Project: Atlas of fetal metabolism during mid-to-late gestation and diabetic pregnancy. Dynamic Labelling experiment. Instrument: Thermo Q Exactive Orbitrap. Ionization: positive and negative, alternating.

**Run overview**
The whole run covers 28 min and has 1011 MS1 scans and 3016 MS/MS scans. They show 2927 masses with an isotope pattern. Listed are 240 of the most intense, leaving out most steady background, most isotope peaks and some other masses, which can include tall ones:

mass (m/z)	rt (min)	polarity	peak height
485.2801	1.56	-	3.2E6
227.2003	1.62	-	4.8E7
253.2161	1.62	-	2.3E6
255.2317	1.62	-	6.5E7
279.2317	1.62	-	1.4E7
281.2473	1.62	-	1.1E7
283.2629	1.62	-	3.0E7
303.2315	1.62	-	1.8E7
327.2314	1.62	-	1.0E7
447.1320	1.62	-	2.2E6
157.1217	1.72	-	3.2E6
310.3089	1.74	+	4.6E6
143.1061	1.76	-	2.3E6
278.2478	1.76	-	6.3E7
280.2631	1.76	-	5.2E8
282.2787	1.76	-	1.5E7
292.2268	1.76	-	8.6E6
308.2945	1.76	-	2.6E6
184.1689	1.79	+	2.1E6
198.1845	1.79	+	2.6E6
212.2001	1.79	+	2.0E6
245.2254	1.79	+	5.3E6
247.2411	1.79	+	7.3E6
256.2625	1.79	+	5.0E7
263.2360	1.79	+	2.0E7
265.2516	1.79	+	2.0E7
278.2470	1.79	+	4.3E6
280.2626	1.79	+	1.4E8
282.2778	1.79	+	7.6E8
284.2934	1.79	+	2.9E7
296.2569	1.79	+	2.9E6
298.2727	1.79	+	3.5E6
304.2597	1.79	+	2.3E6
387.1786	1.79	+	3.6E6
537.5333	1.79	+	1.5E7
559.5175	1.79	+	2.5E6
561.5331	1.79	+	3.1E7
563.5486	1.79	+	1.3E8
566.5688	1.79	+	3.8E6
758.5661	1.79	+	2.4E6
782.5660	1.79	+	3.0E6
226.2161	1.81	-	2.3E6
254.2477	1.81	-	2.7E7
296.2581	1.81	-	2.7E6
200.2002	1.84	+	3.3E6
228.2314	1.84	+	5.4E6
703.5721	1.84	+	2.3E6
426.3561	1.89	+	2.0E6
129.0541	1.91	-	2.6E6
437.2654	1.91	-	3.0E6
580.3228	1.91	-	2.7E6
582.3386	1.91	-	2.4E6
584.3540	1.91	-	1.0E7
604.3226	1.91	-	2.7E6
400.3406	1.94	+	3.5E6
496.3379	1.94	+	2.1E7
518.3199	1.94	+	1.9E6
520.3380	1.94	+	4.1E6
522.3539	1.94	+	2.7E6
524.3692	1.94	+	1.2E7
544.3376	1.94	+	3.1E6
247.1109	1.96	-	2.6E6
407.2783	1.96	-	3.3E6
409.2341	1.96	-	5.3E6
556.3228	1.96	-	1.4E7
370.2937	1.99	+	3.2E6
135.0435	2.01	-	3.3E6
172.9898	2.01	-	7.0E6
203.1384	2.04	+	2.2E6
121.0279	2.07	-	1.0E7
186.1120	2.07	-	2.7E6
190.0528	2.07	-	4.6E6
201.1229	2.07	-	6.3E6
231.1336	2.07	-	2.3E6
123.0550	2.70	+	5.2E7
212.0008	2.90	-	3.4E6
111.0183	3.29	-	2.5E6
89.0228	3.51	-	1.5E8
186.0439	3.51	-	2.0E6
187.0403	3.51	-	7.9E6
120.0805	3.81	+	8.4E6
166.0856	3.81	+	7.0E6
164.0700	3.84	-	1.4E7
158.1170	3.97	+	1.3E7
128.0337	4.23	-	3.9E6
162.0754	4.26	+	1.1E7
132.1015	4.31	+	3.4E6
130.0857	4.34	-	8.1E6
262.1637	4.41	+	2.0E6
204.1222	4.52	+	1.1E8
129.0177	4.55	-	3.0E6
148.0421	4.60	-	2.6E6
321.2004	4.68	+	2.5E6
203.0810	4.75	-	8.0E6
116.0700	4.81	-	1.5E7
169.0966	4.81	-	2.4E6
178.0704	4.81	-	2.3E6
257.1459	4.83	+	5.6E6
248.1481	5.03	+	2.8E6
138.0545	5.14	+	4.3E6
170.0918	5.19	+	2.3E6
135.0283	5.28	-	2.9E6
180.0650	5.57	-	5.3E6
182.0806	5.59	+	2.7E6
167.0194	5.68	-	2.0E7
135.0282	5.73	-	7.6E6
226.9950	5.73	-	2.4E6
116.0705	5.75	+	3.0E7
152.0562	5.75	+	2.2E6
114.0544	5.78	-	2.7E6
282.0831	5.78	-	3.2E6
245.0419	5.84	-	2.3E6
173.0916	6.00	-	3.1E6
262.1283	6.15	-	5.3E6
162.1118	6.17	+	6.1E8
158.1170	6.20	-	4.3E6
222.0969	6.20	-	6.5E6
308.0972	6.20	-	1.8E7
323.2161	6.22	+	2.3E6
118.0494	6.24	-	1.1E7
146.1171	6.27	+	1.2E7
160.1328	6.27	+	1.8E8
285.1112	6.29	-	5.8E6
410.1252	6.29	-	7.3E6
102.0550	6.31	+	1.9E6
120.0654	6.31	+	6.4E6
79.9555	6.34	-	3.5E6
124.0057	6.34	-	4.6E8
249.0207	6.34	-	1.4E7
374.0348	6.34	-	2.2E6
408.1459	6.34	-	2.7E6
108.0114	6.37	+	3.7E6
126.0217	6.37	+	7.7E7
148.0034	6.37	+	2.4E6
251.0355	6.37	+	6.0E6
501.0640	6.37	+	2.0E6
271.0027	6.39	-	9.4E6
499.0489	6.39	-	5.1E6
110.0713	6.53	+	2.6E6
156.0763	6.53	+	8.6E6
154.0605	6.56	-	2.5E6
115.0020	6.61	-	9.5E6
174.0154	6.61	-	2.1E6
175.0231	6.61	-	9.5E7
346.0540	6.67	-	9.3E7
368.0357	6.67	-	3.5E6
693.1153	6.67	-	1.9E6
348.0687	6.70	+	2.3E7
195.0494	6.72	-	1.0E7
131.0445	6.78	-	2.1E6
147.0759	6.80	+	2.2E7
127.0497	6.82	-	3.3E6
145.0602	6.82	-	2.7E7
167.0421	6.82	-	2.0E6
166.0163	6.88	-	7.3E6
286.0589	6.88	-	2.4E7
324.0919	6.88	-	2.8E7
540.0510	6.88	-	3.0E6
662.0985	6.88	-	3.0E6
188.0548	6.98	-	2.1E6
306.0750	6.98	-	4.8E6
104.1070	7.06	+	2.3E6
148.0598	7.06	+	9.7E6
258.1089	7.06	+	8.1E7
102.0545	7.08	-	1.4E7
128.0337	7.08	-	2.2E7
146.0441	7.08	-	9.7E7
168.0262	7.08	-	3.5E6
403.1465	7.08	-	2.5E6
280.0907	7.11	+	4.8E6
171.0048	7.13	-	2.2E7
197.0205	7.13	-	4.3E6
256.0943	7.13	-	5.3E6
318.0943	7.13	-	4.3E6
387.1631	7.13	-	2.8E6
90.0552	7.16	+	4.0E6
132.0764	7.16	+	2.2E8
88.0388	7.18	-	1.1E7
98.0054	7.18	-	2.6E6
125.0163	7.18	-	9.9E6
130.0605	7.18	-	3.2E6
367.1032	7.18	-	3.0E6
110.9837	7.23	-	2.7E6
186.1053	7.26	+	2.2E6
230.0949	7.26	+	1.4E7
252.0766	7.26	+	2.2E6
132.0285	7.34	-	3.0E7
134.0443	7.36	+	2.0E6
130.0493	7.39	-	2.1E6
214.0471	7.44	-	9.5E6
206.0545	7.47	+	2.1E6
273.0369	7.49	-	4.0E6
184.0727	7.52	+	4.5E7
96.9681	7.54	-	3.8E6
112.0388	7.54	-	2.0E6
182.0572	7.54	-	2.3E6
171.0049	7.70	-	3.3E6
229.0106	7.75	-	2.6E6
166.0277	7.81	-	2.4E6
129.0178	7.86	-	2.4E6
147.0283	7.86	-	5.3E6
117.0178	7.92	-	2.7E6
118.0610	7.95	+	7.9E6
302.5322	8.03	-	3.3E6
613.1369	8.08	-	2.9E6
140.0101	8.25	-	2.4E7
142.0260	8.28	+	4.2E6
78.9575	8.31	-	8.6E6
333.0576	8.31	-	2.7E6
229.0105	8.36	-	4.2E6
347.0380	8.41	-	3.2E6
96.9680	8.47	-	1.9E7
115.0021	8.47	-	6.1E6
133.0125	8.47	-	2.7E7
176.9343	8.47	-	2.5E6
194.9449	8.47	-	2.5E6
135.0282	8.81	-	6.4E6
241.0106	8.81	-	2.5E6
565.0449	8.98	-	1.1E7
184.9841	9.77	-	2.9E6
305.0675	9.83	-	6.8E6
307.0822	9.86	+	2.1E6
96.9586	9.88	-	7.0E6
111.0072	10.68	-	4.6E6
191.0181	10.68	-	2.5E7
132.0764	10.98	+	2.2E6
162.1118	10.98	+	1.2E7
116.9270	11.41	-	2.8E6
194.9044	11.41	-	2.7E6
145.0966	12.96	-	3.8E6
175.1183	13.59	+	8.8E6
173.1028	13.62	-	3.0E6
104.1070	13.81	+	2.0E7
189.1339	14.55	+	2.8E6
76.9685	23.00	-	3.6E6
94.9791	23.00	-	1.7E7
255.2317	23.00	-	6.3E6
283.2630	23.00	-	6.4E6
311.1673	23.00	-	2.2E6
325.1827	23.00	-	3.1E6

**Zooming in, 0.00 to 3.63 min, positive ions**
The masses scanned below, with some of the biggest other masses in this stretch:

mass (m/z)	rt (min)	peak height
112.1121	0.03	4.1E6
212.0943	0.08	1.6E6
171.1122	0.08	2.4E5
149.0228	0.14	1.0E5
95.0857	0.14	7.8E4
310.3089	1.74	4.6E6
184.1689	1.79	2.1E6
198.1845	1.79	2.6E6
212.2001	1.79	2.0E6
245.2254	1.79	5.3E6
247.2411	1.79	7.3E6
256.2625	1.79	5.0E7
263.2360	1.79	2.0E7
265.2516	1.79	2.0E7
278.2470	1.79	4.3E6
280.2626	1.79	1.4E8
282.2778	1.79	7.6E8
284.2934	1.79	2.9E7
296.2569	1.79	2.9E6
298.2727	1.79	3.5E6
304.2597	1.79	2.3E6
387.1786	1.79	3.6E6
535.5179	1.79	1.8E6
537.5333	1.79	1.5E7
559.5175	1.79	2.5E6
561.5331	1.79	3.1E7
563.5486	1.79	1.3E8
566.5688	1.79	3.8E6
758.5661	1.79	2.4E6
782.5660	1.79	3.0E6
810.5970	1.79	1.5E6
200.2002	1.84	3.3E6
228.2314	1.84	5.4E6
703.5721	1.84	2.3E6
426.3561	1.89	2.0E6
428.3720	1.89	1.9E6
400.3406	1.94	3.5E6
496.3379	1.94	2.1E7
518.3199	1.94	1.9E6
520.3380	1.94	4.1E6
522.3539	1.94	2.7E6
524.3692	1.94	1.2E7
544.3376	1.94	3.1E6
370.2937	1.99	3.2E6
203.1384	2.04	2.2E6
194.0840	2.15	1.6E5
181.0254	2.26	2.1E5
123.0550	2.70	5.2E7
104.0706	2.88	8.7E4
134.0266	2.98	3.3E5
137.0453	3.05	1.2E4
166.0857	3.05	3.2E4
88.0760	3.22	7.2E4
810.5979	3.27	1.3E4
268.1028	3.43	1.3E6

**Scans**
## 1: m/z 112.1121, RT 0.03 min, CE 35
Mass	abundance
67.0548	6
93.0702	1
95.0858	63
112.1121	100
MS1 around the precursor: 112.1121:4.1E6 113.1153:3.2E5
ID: Composition C7H14N+; not identified further.
Fragment ions:
112.1121 C7H14N+ (precursor)
95.0858 C7H11+
67.0548 C5H7+

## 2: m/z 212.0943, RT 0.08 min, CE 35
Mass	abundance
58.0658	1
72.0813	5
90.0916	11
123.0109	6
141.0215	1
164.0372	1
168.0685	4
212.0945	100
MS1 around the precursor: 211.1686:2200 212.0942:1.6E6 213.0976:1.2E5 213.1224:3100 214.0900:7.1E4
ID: Composition C7H18NO4S+; not identified further. Class: Organic sulfonic acids and derivatives.
Fragment ions:
212.0945 C7H18NO4S+ (precursor)
168.0685 C5H14NO3S+
164.0372 C5H10NO3S+
141.0215 C3H9O4S+
123.0109 C3H7O3S+
90.0916 C4H12NO+
72.0813 C4H10N+
58.0658 C3H8N+

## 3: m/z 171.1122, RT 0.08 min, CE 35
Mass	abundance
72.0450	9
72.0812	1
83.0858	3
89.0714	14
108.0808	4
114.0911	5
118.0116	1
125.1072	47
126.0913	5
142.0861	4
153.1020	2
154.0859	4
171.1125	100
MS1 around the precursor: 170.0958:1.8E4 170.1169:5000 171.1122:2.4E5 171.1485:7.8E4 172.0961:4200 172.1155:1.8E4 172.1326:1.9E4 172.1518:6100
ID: Composition C8H15N2O2+; not identified further.
Fragment ions:
171.1125 C8H15N2O2+ (precursor)
154.0859 C8H12NO2+
142.0861 C7H12NO2+
126.0913 C7H12NO+
125.1072 C7H13N2+
114.0911 C6H12NO+
108.0808 C7H10N+
89.0714 C3H9N2O+
83.0858 C6H11+
72.0450 C3H6NO+

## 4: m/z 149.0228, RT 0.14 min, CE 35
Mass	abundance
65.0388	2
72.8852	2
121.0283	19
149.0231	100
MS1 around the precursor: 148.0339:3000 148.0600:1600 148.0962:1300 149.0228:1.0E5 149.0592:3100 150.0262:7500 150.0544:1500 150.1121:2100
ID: Composition C8H5O3+; not identified further.
Fragment ions:
149.0231 C8H5O3+ (precursor)
121.0283 C7H5O2+
65.0388 C5H5+

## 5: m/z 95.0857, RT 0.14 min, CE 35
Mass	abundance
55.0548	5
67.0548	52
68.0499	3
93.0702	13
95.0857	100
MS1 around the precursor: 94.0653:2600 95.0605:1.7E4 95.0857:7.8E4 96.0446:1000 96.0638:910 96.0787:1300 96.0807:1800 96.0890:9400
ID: Composition C7H11+; not identified further.
Fragment ions:
95.0857 C7H11+ (precursor)
67.0548 C5H7+
55.0548 C4H7+

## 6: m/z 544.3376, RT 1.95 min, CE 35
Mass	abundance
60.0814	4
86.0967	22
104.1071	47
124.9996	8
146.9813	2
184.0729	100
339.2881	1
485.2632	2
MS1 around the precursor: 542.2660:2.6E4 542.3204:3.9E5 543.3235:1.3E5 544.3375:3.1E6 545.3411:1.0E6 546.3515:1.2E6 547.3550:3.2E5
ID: Level 3: LPC 20:4 | C28H50NO7P | [M+H]+.
Fragment ions:
184.0729 C5H15NO4P+
124.9996 C2H6O4P+
104.1071 C5H14NO+
86.0967 C5H12N+
60.0814 C3H10N+

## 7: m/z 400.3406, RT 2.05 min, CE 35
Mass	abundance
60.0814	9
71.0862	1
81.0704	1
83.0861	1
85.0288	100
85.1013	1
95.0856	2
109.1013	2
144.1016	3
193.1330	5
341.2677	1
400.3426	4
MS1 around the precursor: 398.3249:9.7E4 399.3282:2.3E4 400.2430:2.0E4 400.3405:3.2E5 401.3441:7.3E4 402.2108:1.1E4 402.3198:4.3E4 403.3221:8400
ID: Composition C23H46NO4+; not identified further. Class: Fatty Acyls.
Fragment ions:
400.3426 C23H46NO4+ (precursor)
85.0288 C4H5O2+
60.0814 C3H10N+

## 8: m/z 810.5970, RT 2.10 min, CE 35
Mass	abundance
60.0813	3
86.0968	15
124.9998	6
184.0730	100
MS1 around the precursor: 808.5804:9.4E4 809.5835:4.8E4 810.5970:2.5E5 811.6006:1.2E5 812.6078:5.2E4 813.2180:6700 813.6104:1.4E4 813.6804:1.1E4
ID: Ion C46H85NO8P+, likely [M+H]+ of C46H84NO8P; structure open. Class: Glycerophospholipids.
Fragment ions:
184.0730 C5H15NO4P+
124.9998 C2H6O4P+
86.0968 C5H12N+

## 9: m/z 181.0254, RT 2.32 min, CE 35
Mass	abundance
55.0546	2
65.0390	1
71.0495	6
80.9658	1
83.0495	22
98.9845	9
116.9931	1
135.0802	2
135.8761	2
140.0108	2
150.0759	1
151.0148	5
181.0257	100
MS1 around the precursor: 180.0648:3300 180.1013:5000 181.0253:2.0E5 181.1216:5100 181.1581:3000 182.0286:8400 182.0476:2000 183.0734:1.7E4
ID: Composition C5H10O5P+; not identified further.
Chance of each structure for C5H9O5P [M+H]+:
O=P12OCC(CO)(CO1)CO2 (0.31)
O=P1(O)OCC2(COC2)CO1 (in silico) (0.06)
none of these (0.63)
Fragment ions:
181.0257 C5H10O5P+ (precursor)
151.0148 C4H8O4P+
98.9845 H4O4P+
83.0495 C5H7O+
71.0495 C4H7O+
65.0390 C5H5+
55.0546 C4H7+

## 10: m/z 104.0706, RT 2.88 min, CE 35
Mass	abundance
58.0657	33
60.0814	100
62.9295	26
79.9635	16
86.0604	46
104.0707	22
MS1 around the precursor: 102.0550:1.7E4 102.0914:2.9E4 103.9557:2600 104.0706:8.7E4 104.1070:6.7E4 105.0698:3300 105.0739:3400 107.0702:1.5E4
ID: Composition C4H10NO2+; not identified further.
Fragment ions:
104.0707 C4H10NO2+ (precursor)
86.0604 C4H8NO+
60.0814 C3H10N+
58.0657 C3H8N+

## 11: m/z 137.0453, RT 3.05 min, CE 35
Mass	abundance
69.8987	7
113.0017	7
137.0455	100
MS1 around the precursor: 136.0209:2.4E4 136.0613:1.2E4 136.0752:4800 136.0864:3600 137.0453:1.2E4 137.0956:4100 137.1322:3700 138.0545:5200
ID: Composition C5H5N4O+; not identified further. A better scan would help confirm this.

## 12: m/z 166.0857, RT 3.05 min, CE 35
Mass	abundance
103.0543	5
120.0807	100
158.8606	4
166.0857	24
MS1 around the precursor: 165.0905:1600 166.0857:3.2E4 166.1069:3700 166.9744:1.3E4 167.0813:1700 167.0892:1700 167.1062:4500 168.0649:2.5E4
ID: Ion C9H12NO2+, likely [M+H]+ of C9H11NO2; structure open.
Chance of each structure for C9H11NO2 [M+H]+:
Phenylalanine, NC(Cc1ccccc1)C(=O)O (0.32)
none of these (0.68)
Fragment ions:
166.0857 C9H12NO2+ (precursor)
120.0807 C8H10N+
103.0543 C8H7+

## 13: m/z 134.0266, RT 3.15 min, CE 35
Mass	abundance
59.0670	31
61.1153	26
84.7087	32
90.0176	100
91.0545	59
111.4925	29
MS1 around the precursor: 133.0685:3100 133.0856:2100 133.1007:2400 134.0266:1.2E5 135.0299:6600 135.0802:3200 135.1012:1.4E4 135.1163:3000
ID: Tentative composition C4H8NO2S+. Much of the strong signal is not assigned to this ion.

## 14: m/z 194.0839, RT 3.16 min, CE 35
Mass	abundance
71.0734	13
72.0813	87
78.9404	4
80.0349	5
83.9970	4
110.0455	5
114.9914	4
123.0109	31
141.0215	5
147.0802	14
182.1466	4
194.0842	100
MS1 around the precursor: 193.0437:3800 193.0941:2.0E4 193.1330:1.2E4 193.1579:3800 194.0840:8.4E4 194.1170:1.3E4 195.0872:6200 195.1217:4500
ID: Tentative composition C7H16NO3S+.
Fragment ions:
194.0842 C7H16NO3S+ (precursor)
123.0109 C3H7O3S+
80.0349 CH6NO3+
72.0813 C4H10N+

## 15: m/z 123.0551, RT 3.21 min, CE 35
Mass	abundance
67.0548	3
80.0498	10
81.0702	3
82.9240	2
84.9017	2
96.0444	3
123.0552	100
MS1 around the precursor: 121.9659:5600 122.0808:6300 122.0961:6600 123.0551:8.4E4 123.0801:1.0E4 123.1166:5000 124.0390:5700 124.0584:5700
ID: Tentatively Nicotinamide, NC(=O)c1cccnc1 or a related isomer (C6H6N2O, [M+H]+). Class: Pyridines and derivatives.
Chance of each structure for C6H6N2O [M+H]+:
Nicotinamide, NC(=O)c1cccnc1 (0.43)
Isonicotinamide, NC(=O)c1ccncc1 (0.05)
none of these (0.52)
Fragment ions:
123.0552 C6H7N2O+ (precursor)
96.0444 C5H6NO+
80.0498 C5H6N+
67.0548 C5H7+

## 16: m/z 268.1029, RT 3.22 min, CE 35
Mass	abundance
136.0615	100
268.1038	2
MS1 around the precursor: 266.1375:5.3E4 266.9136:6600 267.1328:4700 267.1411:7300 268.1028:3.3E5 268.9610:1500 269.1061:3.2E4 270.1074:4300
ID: [M+H]+ of C10H13N5O4; probably Adenosine, Nc1ncnc2c1ncn2C1OC(CO)C(O)C1O or a near isomer. A better scan would help confirm this.
Chance of each structure for C10H13N5O4 [M+H]+:
Adenosine, Nc1ncnc2c1ncn2C1OC(CO)C(O)C1O (0.44)
none of these (0.56)
Fragment ions:
268.1038 C10H14N5O4+ (precursor)
136.0615 C5H6N5+

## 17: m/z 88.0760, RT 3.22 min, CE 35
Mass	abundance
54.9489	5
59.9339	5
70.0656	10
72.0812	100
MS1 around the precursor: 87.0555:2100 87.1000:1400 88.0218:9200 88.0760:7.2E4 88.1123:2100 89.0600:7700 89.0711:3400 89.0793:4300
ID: Ion C4H10NO+, likely [M+H]+ of C4H9NO; structure open.

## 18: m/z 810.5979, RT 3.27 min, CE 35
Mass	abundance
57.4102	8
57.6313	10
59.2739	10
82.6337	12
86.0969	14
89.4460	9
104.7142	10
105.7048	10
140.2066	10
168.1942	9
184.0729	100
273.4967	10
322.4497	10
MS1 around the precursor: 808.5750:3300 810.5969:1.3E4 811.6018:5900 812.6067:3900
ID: Ion C46H85NO8P+, likely [M+H]+ of C46H84NO8P; structure open. Class: Glycerophospholipids.
Fragment ions:
184.0729 C5H15NO4P+
86.0969 C5H12N+

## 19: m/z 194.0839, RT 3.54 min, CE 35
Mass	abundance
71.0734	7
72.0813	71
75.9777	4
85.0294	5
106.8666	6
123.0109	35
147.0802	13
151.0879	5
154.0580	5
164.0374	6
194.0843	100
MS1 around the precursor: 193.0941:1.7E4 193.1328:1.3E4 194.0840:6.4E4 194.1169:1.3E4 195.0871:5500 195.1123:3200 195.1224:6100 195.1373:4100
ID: Tentative composition C7H16NO3S+.
Fragment ions:
194.0843 C7H16NO3S+ (precursor)
164.0374 C5H10NO3S+
123.0109 C3H7O3S+
72.0813 C4H10N+

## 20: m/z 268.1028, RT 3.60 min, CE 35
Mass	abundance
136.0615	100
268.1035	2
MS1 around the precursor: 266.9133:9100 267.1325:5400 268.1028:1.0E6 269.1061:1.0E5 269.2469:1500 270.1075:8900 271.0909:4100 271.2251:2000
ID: [M+H]+ of C10H13N5O4; probably Adenosine, Nc1ncnc2c1ncn2C1OC(CO)C(O)C1O or a near isomer. A better scan would help confirm this.
Chance of each structure for C10H13N5O4 [M+H]+:
Adenosine, Nc1ncnc2c1ncn2C1OC(CO)C(O)C1O (0.44)
none of these (0.56)
Fragment ions:
268.1035 C10H14N5O4+ (precursor)
136.0615 C5H6N5+

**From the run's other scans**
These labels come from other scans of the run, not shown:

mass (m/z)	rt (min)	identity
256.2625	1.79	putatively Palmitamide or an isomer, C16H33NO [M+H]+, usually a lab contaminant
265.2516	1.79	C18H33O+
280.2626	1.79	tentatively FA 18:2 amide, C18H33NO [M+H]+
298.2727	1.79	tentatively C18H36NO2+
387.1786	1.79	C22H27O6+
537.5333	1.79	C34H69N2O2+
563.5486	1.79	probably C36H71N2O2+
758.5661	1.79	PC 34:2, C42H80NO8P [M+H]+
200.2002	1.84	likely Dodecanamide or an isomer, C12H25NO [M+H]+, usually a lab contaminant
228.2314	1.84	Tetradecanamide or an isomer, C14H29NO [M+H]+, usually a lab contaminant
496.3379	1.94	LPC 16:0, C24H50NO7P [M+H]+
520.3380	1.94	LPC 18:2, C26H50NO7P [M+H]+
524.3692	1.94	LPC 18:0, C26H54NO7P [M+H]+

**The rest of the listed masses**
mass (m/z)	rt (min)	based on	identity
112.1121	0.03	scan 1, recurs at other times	C7H14N+ (perhaps background, or a peak's tail)
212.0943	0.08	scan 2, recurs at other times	C7H18NO4S+ (perhaps background, or a peak's tail)
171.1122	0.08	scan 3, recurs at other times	C8H15N2O2+ (perhaps background, or a peak's tail)
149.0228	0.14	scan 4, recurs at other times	C8H5O3+ (perhaps background, or a peak's tail)
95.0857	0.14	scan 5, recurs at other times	C7H11+ (perhaps background, or a peak's tail)
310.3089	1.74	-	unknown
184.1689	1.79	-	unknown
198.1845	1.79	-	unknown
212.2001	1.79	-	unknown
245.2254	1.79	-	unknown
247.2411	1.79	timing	probably [M+H-H2O]+ of the molecule that gives 265.2516 (C18H32O)
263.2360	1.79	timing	probably [M+H-NH3]+ of the molecule that gives 280.2626 (tentatively FA 18:2 amide)
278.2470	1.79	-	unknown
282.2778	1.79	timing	probably [M+NH4]+ of the molecule that gives 265.2516 (C18H32O)
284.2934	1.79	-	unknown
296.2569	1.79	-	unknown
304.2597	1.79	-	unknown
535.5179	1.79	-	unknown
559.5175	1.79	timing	probably [2M+H]+ of the molecule that gives 280.2626 (tentatively FA 18:2 amide)
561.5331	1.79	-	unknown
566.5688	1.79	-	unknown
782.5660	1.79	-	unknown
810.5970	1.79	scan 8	probably C46H84NO8P [M+H]+
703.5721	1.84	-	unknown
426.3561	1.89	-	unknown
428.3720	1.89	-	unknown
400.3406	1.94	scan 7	C23H46NO4+
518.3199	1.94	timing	probably [M+Na]+ of the molecule that gives 496.3379 (LPC 16:0)
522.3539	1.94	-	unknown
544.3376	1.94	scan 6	LPC 20:4, C28H50NO7P [M+H]+
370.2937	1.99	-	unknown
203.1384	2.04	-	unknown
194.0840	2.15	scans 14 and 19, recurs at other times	tentatively C7H16NO3S+ (perhaps background, or a peak's tail)
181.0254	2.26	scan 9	C5H10O5P+
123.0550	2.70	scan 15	tentatively Nicotinamide or an isomer, C6H6N2O [M+H]+
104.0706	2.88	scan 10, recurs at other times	C4H10NO2+ (perhaps background, or a peak's tail)
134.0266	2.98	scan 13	tentatively C4H8NO2S+ (the spectrum may be mixed)
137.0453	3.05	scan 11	probably C5H5N4O+
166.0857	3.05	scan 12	probably C9H11NO2 [M+H]+
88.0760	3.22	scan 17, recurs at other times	probably C4H9NO [M+H]+ (perhaps background, or a peak's tail)
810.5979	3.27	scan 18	probably C46H84NO8P [M+H]+
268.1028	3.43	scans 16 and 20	likely Adenosine or an isomer, C10H13N5O4 [M+H]+

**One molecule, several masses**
- At 1.79 min, 3 masses probably come from one molecule, tentatively FA 18:2 amide (C18H33NO): 280.2626 [M+H]+, 559.5175 [2M+H]+ and 263.2360 [M+H-NH3]+.
- At 1.79 min, 3 masses probably come from one molecule, C18H32O: 265.2516 [M+H]+, 282.2778 [M+NH4]+ and 247.2411 [M+H-H2O]+.
- At 1.94 min, 2 masses probably come from one molecule, LPC 16:0 (C24H50NO7P): 496.3379 [M+H]+ and 518.3199 [M+Na]+.